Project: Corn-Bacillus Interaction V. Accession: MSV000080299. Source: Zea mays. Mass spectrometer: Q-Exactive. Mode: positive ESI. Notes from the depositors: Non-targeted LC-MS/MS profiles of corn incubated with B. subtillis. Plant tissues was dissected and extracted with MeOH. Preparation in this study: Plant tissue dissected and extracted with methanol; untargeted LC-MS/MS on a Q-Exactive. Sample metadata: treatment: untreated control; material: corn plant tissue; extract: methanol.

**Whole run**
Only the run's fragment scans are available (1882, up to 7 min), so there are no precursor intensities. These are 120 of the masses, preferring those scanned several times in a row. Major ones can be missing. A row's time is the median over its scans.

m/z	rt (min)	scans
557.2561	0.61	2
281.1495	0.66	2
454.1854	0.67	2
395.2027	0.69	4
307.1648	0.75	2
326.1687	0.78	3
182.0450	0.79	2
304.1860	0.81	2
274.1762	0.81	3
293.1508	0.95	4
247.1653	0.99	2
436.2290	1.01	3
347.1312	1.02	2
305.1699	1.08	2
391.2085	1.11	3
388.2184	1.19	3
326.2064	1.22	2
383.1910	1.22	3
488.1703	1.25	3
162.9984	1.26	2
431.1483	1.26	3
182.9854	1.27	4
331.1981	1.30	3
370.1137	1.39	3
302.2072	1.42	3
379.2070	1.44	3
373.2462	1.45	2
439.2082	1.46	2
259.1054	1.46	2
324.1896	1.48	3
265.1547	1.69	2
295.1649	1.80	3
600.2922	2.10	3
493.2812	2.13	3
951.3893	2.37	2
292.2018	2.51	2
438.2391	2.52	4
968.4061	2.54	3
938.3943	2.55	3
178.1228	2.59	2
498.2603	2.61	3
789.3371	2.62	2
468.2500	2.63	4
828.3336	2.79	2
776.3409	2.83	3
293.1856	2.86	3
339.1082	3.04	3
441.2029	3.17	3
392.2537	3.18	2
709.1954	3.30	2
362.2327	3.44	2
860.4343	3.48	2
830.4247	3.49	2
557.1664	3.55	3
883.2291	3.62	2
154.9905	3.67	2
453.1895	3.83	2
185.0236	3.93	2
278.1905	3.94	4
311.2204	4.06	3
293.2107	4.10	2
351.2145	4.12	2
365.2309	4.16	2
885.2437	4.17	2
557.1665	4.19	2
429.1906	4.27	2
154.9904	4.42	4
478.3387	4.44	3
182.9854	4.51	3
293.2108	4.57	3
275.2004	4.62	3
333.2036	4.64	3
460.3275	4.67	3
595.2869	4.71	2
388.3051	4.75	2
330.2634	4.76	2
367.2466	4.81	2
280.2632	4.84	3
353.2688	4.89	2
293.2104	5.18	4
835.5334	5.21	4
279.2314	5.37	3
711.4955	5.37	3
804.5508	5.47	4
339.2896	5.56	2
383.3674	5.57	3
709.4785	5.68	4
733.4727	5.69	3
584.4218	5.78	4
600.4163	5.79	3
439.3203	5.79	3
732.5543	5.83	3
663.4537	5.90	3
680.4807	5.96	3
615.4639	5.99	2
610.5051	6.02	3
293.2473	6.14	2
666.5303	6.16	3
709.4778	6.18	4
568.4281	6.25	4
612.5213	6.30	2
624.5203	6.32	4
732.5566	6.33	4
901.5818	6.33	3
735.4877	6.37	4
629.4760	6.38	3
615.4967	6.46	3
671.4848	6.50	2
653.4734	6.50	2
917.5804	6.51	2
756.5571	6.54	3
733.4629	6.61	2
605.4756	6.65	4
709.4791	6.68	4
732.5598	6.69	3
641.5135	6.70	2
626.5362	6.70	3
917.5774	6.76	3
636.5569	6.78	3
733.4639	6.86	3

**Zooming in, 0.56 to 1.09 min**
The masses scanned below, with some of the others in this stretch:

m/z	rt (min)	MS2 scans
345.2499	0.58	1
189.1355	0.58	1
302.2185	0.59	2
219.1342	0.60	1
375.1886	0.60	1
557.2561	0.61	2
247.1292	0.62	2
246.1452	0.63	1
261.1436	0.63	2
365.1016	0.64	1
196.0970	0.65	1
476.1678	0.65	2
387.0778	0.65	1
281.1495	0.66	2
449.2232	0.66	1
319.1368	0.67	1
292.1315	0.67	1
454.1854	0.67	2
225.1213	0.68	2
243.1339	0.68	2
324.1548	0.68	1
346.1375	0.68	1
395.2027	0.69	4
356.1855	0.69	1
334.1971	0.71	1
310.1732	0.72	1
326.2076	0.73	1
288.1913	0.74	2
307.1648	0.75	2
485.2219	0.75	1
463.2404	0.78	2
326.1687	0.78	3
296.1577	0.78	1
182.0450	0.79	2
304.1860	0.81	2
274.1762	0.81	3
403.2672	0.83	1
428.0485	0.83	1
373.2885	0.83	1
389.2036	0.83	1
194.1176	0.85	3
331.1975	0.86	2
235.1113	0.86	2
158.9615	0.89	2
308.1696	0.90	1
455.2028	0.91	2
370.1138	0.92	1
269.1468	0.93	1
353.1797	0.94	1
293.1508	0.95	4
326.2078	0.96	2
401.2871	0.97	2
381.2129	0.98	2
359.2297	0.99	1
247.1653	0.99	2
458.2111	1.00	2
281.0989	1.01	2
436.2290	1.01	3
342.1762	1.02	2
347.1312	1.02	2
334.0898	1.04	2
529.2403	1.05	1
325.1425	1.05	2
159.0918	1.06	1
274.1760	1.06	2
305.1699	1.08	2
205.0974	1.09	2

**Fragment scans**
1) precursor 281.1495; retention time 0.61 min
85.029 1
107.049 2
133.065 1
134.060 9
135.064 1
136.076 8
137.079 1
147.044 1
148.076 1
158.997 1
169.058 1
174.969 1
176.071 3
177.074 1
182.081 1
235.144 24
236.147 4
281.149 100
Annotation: Tentative composition C14H21N2O4+. Likely class: Carboxylic acids and derivatives.
Peaks: m/z 107.049 C7H7O+; m/z 133.065 C9H9O+; m/z 134.060 C8H8NO+; m/z 136.076 C8H10NO+; m/z 176.071 C10H10NO2+; m/z 235.144 C13H19N2O2+; m/z 281.149 C14H21N2O4+ precursor

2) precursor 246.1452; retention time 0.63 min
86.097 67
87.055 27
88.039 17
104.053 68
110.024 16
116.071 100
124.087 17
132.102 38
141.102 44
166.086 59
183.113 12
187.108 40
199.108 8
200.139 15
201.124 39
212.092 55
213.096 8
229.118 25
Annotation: Ion formula C10H20N3O4+; adduct and structure open. Likely class: Carboxylic acids and derivatives.
Peaks: m/z 86.097 C5H12N+; m/z 87.055 C3H7N2O+; m/z 88.039 C3H6NO2+; m/z 110.024 C5H4NO2+; m/z 116.071 C5H10NO2+; m/z 124.087 C6H10N3+; m/z 132.102 C6H14NO2+; m/z 141.102 C7H13N2O+; m/z 166.086 C9H12NO2+; m/z 183.113 C9H15N2O2+; m/z 187.108 C8H15N2O3+; m/z 199.108 C9H15N2O3+; m/z 200.139 C9H18N3O2+; m/z 201.124 C9H17N2O3+; m/z 229.118 C10H17N2O4+

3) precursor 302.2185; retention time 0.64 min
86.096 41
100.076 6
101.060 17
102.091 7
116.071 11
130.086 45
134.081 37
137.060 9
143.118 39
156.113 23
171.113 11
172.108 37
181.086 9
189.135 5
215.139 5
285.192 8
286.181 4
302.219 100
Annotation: C13H28N5O3+; most likely C13H27N5O3 as [M+H]+. No structure assigned. Likely class: Carboxylic acids and derivatives.
Peaks: m/z 86.096 C5H12N+; m/z 100.076 C5H10NO+; m/z 101.060 C5H9O2+; m/z 102.091 C5H12NO+; m/z 116.071 C5H10NO2+; m/z 130.086 C6H12NO2+; m/z 134.081 C5H12NO3+; m/z 137.060 C8H9O2+; m/z 143.118 C7H15N2O+; m/z 156.113 C7H14N3O+; m/z 171.113 C8H15N2O2+; m/z 172.108 C7H14N3O2+; m/z 189.135 C7H17N4O2+; m/z 215.139 C10H19N2O3+; m/z 285.192 C13H25N4O3+; m/z 302.219 C13H28N5O3+ precursor

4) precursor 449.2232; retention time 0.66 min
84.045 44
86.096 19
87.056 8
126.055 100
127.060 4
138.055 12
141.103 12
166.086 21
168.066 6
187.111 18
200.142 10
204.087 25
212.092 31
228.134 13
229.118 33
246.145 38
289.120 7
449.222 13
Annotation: C18H33N4O9+; most likely C18H32N4O9 as [M+H]+. No structure assigned.
Ranked candidates for C18H32N4O9 [M+H]+: CC(=O)NC1C(NC(=O)CC(N)C(=O)NC(CC(C)C)C(=O)O)OC(CO)C(O)C1O (in silico): 10%; CCC(C)C(NC(=O)C(N)CC(=O)NC1OC(CO)C(O)C(O)C1NC(C)=O)C(=O)O (in silico): 3%; none of these: 87%
Peaks: m/z 84.045 C4H6NO+; m/z 86.096 C5H12N+; m/z 87.056 C3H7N2O+; m/z 126.055 C6H8NO2+; m/z 138.055 C7H8NO2+; m/z 141.103 C7H13N2O+; m/z 166.086 C9H12NO2+; m/z 168.066 C8H10NO3+; m/z 187.111 C11H13N3+•; m/z 204.087 C8H14NO5+; m/z 212.092 C10H14NO4+; m/z 228.134 C10H18N3O3+; m/z 229.118 C10H17N2O4+; m/z 246.145 C10H20N3O4+; m/z 289.120 C15H17N2O4+; m/z 449.222 C18H33N4O9+ precursor

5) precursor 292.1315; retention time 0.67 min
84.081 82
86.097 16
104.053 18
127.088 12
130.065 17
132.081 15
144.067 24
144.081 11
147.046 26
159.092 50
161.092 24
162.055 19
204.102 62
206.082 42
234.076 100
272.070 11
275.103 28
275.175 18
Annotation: Low-mass fragments fit 161.092 C6H13N2O3+, 159.092 C10H11N2+, 144.081 C10H10N+, 132.081 C9H10N+, 130.065 C9H8N+, 86.097 C5H12N+, 84.081 C5H10N+. Formula: undetermined. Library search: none.

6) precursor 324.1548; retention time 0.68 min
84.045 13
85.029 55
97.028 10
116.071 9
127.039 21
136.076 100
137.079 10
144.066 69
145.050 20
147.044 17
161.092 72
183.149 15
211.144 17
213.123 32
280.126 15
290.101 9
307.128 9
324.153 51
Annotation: Ion C15H22N3O5+; neutral C15H21N3O5, RDBE 7; structure open.
Peaks: m/z 84.045 C4H6NO+; m/z 85.029 C4H5O2+; m/z 97.028 C5H5O2+; m/z 116.071 C5H10NO2+; m/z 127.039 C6H7O3+; m/z 136.076 C8H10NO+; m/z 144.066 C6H10NO3+; m/z 145.050 C6H9O4+; m/z 147.044 C9H7O2+; m/z 161.092 C6H13N2O3+; m/z 183.149 C10H19N2O+; m/z 211.144 C11H19N2O2+; m/z 213.123 C10H17N2O3+; m/z 307.128 C15H19N2O5+; m/z 324.153 C15H22N3O5+ precursor

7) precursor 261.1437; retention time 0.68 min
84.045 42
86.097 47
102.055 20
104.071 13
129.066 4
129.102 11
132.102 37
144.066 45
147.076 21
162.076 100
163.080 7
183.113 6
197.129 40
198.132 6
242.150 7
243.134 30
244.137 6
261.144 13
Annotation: Tentative composition C11H21N2O5+.
Peaks: m/z 84.045 C4H6NO+; m/z 86.097 C5H12N+; m/z 102.055 C4H8NO2+; m/z 104.071 C4H10NO2+; m/z 129.066 C5H9N2O2+; m/z 129.102 C6H13N2O+; m/z 132.102 C6H14NO2+; m/z 144.066 C6H10NO3+; m/z 147.076 C5H11N2O3+; m/z 162.076 C6H12NO4+; m/z 183.113 C9H15N2O2+; m/z 197.129 C10H17N2O2+; m/z 243.134 C11H19N2O4+; m/z 261.144 C11H21N2O5+ precursor

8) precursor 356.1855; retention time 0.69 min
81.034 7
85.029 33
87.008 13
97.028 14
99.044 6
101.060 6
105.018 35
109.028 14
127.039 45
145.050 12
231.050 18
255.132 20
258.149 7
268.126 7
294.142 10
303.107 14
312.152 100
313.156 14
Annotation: Low-mass fragments fit 105.018 C3H5O4+, 87.008 C3H3O3+, 85.029 C4H5O2+, 81.034 C5H5O+. Formula: undetermined. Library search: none.

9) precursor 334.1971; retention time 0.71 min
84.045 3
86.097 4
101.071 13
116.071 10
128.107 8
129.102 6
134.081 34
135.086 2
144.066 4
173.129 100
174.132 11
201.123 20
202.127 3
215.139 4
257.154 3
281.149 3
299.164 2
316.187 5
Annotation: C14H28N3O6+; most likely C14H27N3O6 as [M+H]+. No structure assigned.
Peaks: m/z 101.071 C4H9N2O+; m/z 116.071 C5H10NO2+; m/z 128.107 C7H14NO+; m/z 129.102 C6H13N2O+; m/z 134.081 C5H12NO3+; m/z 173.129 C8H17N2O2+; m/z 201.123 C9H17N2O3+; m/z 215.139 C10H19N2O3+; m/z 316.187 C14H26N3O5+

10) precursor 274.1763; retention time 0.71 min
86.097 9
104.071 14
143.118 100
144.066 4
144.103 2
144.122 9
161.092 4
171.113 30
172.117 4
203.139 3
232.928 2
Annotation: C12H24N3O4+; most likely C12H23N3O4 as [M+H]+. No structure assigned.
Peaks: m/z 86.097 C5H12N+; m/z 104.071 C4H10NO2+; m/z 143.118 C7H15N2O+; m/z 171.113 C8H15N2O2+

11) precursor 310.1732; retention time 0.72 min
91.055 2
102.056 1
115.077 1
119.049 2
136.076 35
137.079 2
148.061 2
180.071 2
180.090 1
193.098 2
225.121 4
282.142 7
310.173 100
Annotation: C13H25N3NaO4+; most likely C13H25N3O4 as [M+Na]+. No structure assigned. This ion alone may not settle the call.
Peaks: m/z 91.055 C7H7+; m/z 119.049 C8H7O+; m/z 136.076 C8H10NO+; m/z 148.061 C5H10NO4+; m/z 193.098 C10H13N2O2+; m/z 225.121 C9H18N2NaO3+; m/z 282.142 C11H21N3NaO4+; m/z 310.173 C13H25N3NaO4+ precursor

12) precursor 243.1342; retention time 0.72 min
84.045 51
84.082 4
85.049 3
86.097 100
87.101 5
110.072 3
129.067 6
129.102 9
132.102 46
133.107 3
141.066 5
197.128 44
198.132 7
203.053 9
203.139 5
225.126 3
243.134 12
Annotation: Level 3: related to the [M+H]+ ion of Pyroglutamylvaline, CC(C)C(NC(=O)C1CCC(=O)N1)C(=O)O, with +CH2 (+14.0157 Da). That gives C11H18N2O4 ([M+H]+). Suggests one more CH2 (methylated form or homolog). The scaffold is a hypothesis.
Peaks: m/z 84.045 C4H6NO+; m/z 84.082 C5H10N+; m/z 86.097 C5H12N+; m/z 132.102 C6H14NO2+; m/z 197.128 C10H17N2O2+; m/z 243.134 C11H19N2O4+ precursor

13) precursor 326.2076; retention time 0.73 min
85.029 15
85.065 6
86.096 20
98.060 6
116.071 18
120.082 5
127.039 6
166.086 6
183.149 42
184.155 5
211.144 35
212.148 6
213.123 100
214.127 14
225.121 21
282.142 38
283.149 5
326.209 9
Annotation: C16H28N3O4+; most likely C16H27N3O4 as [M+H]+. No structure assigned. Likely class: Polypeptides.
Ranked candidates for C16H27N3O4 [M+H]+: Ile-Pro-Pro, CCC(C)C(N)C(=O)N1CCCC1C(=O)N1CCCC1C(=O)O: 24%; Leu-Pro-Pro, CC(C)CC(N)C(=O)N1CCCC1C(=O)N1CCCC1C(=O)O: 21%; none of these: 55%
Peaks: m/z 85.029 C4H5O2+; m/z 85.065 C5H9O+; m/z 86.096 C5H12N+; m/z 98.060 C5H8NO+; m/z 116.071 C5H10NO2+; m/z 127.039 C6H7O3+; m/z 166.086 C9H12NO2+; m/z 183.149 C10H19N2O+; m/z 211.144 C11H19N2O2+; m/z 213.123 C10H17N2O3+; m/z 326.209 C16H28N3O4+ precursor

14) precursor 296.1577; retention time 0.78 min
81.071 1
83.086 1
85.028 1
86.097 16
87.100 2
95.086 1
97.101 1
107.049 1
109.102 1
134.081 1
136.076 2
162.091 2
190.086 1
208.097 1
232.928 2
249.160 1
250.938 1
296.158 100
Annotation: Comes out with scan 10, and together they fit one molecule, C12H23N3O4, as [M+H]+ there and [M+Na]+ here. The ion is then C12H23N3NaO4+.
Peaks: m/z 81.071 C6H9+; m/z 83.086 C6H11+; m/z 85.028 C4H5O2+; m/z 86.097 C5H12N+; m/z 95.086 C7H11+; m/z 97.101 C7H13+; m/z 107.049 C7H7O+; m/z 134.081 C5H12NO3+; m/z 136.076 C8H10NO+; m/z 162.091 C10H12NO+; m/z 190.086 C11H12NO2+; m/z 208.097 C11H14NO3+; m/z 296.158 C12H23N3NaO4+ precursor

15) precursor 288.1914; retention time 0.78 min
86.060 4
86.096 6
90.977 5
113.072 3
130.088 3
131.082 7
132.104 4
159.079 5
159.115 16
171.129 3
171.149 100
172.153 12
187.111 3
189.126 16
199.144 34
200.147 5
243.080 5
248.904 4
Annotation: Appears at about the same time as scan 11, and together they fit one molecule, C13H25N3O4, as [M+Na]+ there and [M+H]+ here. That would make the ion C13H26N3O4+.
Peaks: m/z 86.096 C5H12N+; m/z 131.082 C5H11N2O2+; m/z 171.149 C9H19N2O+; m/z 189.126 C11H15N3+•; m/z 199.144 C10H19N2O2+

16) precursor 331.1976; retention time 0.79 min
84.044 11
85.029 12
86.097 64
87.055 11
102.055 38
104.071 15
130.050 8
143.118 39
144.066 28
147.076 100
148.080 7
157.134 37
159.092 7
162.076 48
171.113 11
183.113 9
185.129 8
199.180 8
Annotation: C14H27N4O5+; most likely C14H26N4O5 as [M+H]+. No structure assigned.
Peaks: m/z 84.044 C4H6NO+; m/z 85.029 C4H5O2+; m/z 86.097 C5H12N+; m/z 87.055 C3H7N2O+; m/z 102.055 C4H8NO2+; m/z 104.071 C4H10NO2+; m/z 130.050 C5H8NO3+; m/z 143.118 C7H15N2O+; m/z 144.066 C6H10NO3+; m/z 147.076 C5H11N2O3+; m/z 157.134 C8H17N2O+; m/z 159.092 C10H11N2+; m/z 162.076 C6H12NO4+; m/z 171.113 C8H15N2O2+; m/z 183.113 C9H15N2O2+; m/z 185.129 C9H17N2O2+; m/z 199.180 C11H23N2O+

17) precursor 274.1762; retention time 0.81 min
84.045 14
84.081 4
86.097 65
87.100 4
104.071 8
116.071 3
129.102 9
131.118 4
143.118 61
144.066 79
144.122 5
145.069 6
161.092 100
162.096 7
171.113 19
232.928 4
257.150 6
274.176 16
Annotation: C12H24N3O4+; most likely C12H23N3O4 as [M+H]+. No structure assigned. Likely class: Carboxylic acids and derivatives.
Ranked candidates for C12H23N3O4 [M+H]+: COC(=O)C(CCC(N)=O)NC(=O)C(N)CC(C)C (in silico): 13%; CCC(C)C(N)C(=O)NC(CCC(N)=O)C(=O)OC (in silico): 5%; none of these: 82%
Peaks: m/z 84.045 C4H6NO+; m/z 84.081 C5H10N+; m/z 86.097 C5H12N+; m/z 104.071 C4H10NO2+; m/z 129.102 C6H13N2O+; m/z 143.118 C7H15N2O+; m/z 144.066 C6H10NO3+; m/z 161.092 C6H13N2O3+; m/z 171.113 C8H15N2O2+; m/z 257.150 C12H21N2O4+; m/z 274.176 C12H24N3O4+ precursor

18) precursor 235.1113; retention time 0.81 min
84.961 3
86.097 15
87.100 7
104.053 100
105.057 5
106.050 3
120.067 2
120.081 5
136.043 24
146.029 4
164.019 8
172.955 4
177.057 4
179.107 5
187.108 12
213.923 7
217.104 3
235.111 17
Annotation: C9H19N2O3S+; most likely C9H18N2O3S as [M+H]+. No structure assigned. Likely class: Carboxylic acids and derivatives.
Peaks: m/z 86.097 C5H12N+; m/z 104.053 C4H10NS+; m/z 120.081 C8H10N+; m/z 136.043 C4H10NO2S+; m/z 187.108 C8H15N2O3+; m/z 235.111 C9H19N2O3S+ precursor

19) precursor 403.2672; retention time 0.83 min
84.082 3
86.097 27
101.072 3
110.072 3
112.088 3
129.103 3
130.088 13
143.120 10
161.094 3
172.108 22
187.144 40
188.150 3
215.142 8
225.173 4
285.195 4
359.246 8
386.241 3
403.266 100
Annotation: C17H35N6O5+; most likely C17H34N6O5 as [M+H]+. No structure assigned. Likely class: Polypeptides.
Peaks: m/z 84.082 C5H10N+; m/z 86.097 C5H12N+; m/z 101.072 C4H9N2O+; m/z 172.108 C7H14N3O2+; m/z 187.144 C9H19N2O2+; m/z 386.241 C17H32N5O5+; m/z 403.266 C17H35N6O5+ precursor

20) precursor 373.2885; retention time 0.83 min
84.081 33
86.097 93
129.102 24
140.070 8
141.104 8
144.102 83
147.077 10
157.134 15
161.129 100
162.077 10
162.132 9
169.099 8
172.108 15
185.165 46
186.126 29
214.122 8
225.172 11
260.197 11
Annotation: Low-mass fragments fit 157.134 C8H17N2O+, 147.077 C5H11N2O3+, 86.097 C5H12N+, 84.081 C5H10N+. Formula: undetermined. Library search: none.

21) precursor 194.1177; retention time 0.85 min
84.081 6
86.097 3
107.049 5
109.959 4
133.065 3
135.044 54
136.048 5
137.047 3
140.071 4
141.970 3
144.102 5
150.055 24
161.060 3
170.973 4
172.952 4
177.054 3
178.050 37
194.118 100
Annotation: Ion formula C11H16NO2+; adduct and structure open.
Peaks: m/z 84.081 C5H10N+; m/z 86.097 C5H12N+; m/z 107.049 C7H7O+; m/z 133.065 C9H9O+; m/z 135.044 C8H7O2+; m/z 140.071 C7H10NO2+; m/z 144.102 C7H14NO2+; m/z 150.055 C8H8NO2+; m/z 194.118 C11H16NO2+ precursor

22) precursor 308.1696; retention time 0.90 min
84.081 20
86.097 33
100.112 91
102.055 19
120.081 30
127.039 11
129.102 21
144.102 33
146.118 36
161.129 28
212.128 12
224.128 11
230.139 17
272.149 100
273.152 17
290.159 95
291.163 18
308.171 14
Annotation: Tentative composition C13H26NO7+.
Peaks: m/z 84.081 C5H10N+; m/z 86.097 C5H12N+; m/z 100.112 C6H14N+; m/z 102.055 C4H8NO2+; m/z 120.081 C8H10N+; m/z 127.039 C6H7O3+; m/z 144.102 C7H14NO2+; m/z 146.118 C7H16NO2+; m/z 212.128 C11H18NO3+; m/z 224.128 C12H18NO3+; m/z 230.139 C11H20NO4+; m/z 272.149 C13H22NO5+; m/z 290.159 C13H24NO6+; m/z 308.171 C13H26NO7+ precursor

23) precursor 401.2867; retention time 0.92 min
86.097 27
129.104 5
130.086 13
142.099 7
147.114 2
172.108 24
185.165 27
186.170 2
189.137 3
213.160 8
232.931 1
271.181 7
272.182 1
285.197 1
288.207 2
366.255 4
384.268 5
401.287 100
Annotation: C18H37N6O4+; most likely C18H36N6O4 as [M+H]+. No structure assigned. Likely class: Polypeptides.
Peaks: m/z 86.097 C5H12N+; m/z 130.086 C6H12NO2+; m/z 172.108 C7H14N3O2+; m/z 185.165 C10H21N2O+; m/z 213.160 C11H21N2O2+; m/z 288.207 C17H26N3O+; m/z 401.287 C18H37N6O4+ precursor

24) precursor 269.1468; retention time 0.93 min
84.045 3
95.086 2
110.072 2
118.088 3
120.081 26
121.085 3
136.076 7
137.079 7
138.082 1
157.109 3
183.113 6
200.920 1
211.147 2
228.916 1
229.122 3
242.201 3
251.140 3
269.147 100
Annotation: C11H22N2NaO4+; most likely C11H22N2O4 as [M+Na]+. No structure assigned. Likely class: Carboxylic acids and derivatives. This ion alone may not settle the call.
Peaks: m/z 84.045 C4H6NO+; m/z 95.086 C7H11+; m/z 120.081 C8H10N+; m/z 136.076 C8H10NO+; m/z 183.113 C9H15N2O2+; m/z 269.147 C11H22N2NaO4+ precursor

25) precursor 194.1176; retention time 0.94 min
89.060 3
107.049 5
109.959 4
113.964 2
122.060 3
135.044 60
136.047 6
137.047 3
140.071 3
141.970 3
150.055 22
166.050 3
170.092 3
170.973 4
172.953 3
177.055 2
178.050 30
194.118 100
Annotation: Ion formula C11H16NO2+; adduct and structure open.
Peaks: m/z 107.049 C7H7O+; m/z 122.060 C7H8NO+; m/z 135.044 C8H7O2+; m/z 140.071 C7H10NO2+; m/z 150.055 C8H8NO2+; m/z 194.118 C11H16NO2+ precursor

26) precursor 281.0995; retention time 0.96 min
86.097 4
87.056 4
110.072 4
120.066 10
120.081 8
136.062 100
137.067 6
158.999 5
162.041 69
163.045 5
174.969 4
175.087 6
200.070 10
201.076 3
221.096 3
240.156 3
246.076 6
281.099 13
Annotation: C10H13N6O4+; most likely C10H12N6O4 as [M+H]+. No structure assigned.
Ranked candidates for C10H12N6O4 [M+H]+: 3-hydroxy-2-(7H-purin-6-ylcarbamoylamino)butanoic acid, CC(O)C(NC(=O)Nc1ncnc2nc[nH]c12)C(=O)O: 47%; none of these: 53%
Peaks: m/z 120.066 C4H10NO3+; m/z 136.062 C5H6N5+; m/z 162.041 C6H4N5O+; m/z 281.099 C10H13N6O4+ precursor

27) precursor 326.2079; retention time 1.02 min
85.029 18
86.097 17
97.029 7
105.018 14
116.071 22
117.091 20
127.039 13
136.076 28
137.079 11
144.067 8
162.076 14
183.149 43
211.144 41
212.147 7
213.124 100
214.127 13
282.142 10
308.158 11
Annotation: C16H28N3O4+; most likely C16H27N3O4 as [M+H]+. No structure assigned. Likely class: Polypeptides.
Ranked candidates for C16H27N3O4 [M+H]+: Ile-Pro-Pro, CCC(C)C(N)C(=O)N1CCCC1C(=O)N1CCCC1C(=O)O: 24%; Leu-Pro-Pro, CC(C)CC(N)C(=O)N1CCCC1C(=O)N1CCCC1C(=O)O: 21%; none of these: 55%
Peaks: m/z 85.029 C4H5O2+; m/z 86.097 C5H12N+; m/z 97.029 C5H5O2+; m/z 105.018 C3H5O4+; m/z 116.071 C5H10NO2+; m/z 117.091 C6H13O2+; m/z 127.039 C6H7O3+; m/z 136.076 C8H10NO+; m/z 162.076 C6H12NO4+; m/z 183.149 C10H19N2O+; m/z 211.144 C11H19N2O2+; m/z 213.124 C10H17N2O3+

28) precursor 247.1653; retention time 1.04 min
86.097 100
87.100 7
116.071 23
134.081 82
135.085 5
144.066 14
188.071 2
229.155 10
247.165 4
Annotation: Comes out with scan 24, and together they fit one molecule, C11H22N2O4, as [M+Na]+ there and [M+H]+ here. That would make the ion C11H23N2O4+.
Peaks: m/z 86.097 C5H12N+; m/z 116.071 C5H10NO2+; m/z 134.081 C5H12NO3+; m/z 247.165 C11H23N2O4+ precursor

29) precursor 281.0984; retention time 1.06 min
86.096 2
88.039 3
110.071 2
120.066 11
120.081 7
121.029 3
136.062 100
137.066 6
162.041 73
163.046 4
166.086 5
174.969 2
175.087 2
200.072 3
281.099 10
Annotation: C10H13N6O4+; most likely C10H12N6O4 as [M+H]+. No structure assigned.
Ranked candidates for C10H12N6O4 [M+H]+: 3-hydroxy-2-(7H-purin-6-ylcarbamoylamino)butanoic acid, CC(O)C(NC(=O)Nc1ncnc2nc[nH]c12)C(=O)O: 47%; none of these: 53%
Peaks: m/z 120.066 C4H10NO3+; m/z 136.062 C5H6N5+; m/z 162.041 C6H4N5O+; m/z 281.099 C10H13N6O4+ precursor

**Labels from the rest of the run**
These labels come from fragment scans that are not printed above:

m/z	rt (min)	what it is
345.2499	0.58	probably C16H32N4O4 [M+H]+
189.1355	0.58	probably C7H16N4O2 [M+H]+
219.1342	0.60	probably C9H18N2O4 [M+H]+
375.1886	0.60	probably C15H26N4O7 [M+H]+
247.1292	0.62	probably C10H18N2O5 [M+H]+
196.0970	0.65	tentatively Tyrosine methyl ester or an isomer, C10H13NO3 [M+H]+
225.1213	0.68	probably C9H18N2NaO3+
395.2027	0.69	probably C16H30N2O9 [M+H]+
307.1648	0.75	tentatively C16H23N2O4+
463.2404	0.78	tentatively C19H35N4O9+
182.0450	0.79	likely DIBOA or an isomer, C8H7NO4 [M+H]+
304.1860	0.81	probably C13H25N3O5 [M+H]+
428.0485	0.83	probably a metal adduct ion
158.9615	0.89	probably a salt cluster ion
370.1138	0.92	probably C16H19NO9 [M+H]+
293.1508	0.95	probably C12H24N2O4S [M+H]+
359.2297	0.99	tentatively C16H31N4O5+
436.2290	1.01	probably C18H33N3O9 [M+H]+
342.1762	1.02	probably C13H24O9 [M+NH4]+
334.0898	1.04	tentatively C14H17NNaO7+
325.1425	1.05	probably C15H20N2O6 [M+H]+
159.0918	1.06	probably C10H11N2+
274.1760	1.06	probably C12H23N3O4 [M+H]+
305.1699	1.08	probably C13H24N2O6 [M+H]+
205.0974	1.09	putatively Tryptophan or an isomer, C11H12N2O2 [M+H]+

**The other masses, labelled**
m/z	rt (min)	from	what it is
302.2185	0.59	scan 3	probably C13H27N5O3 [M+H]+
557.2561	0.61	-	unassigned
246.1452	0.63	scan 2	C10H20N3O4+
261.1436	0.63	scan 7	tentatively C11H21N2O5+
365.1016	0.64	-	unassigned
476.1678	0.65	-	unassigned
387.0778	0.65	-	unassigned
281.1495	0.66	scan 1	tentatively C14H21N2O4+
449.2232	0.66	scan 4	probably C18H32N4O9 [M+H]+
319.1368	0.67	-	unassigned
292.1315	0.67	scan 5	unassigned
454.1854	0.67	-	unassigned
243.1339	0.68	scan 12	probably C11H18N2O4 [M+H]+
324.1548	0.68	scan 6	C15H22N3O5+
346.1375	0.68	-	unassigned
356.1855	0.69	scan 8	unassigned
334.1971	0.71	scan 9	probably C14H27N3O6 [M+H]+
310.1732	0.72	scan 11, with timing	probably [M+Na]+ of the molecule that gives 288.1913 (C13H25N3O4)
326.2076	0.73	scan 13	probably C16H27N3O4 [M+H]+
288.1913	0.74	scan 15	probably C13H25N3O4 [M+H]+
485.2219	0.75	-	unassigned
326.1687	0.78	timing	probably [M+Na]+ of the molecule that gives 304.1860 (C13H25N3O5)
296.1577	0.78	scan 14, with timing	probably [M+Na]+ of the molecule that gives 274.1762 (C12H23N3O4)
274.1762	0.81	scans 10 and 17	probably C12H23N3O4 [M+H]+
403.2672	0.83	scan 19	probably C17H34N6O5 [M+H]+
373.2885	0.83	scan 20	unassigned
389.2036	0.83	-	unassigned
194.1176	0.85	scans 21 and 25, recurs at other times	C11H16NO2+ (perhaps background, or a peak's tail)
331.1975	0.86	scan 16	probably C14H26N4O5 [M+H]+
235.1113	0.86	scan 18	probably C9H18N2O3S [M+H]+
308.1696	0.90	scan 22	tentatively C13H26NO7+
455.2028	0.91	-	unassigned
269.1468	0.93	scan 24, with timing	probably [M+Na]+ of the molecule that gives 247.1653 (C11H22N2O4)
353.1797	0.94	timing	probably [M+Na]+ of the molecule that gives 331.1975 (C14H26N4O5)
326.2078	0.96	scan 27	probably C16H27N3O4 [M+H]+
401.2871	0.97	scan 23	probably C18H36N6O4 [M+H]+
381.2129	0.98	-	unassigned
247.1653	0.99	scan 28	probably C11H22N2O4 [M+H]+
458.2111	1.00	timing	probably [M+Na]+ of the molecule that gives 436.2290 (C18H33N3O9)
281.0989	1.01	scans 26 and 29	probably C10H12N6O4 [M+H]+
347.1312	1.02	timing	probably [M+Na]+ of the molecule that gives 342.1762 (C13H24O9)
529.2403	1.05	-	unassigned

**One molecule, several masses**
- At 0.74 min, 2 masses probably come from one molecule, C13H25N3O4: 288.1913 [M+H]+ and 310.1732 [M+Na]+.
- At 0.81 min, 2 masses probably come from one molecule, C13H25N3O5: 304.1860 [M+H]+ and 326.1687 [M+Na]+.
- At 0.81 min, 2 masses probably come from one molecule, C12H23N3O4: 274.1762 [M+H]+ and 296.1577 [M+Na]+.
- At 0.86 min, 2 masses probably come from one molecule, C14H26N4O5: 331.1975 [M+H]+ and 353.1797 [M+Na]+.
- At 0.99 min, 2 masses probably come from one molecule, C11H22N2O4: 247.1653 [M+H]+ and 269.1468 [M+Na]+.
- At 1.01 min, 2 masses probably come from one molecule, C18H33N3O9: 436.2290 [M+H]+ and 458.2111 [M+Na]+.
- At 1.02 min, 2 masses probably come from one molecule, C13H24O9: 342.1762 [M+NH4]+ and 347.1312 [M+Na]+.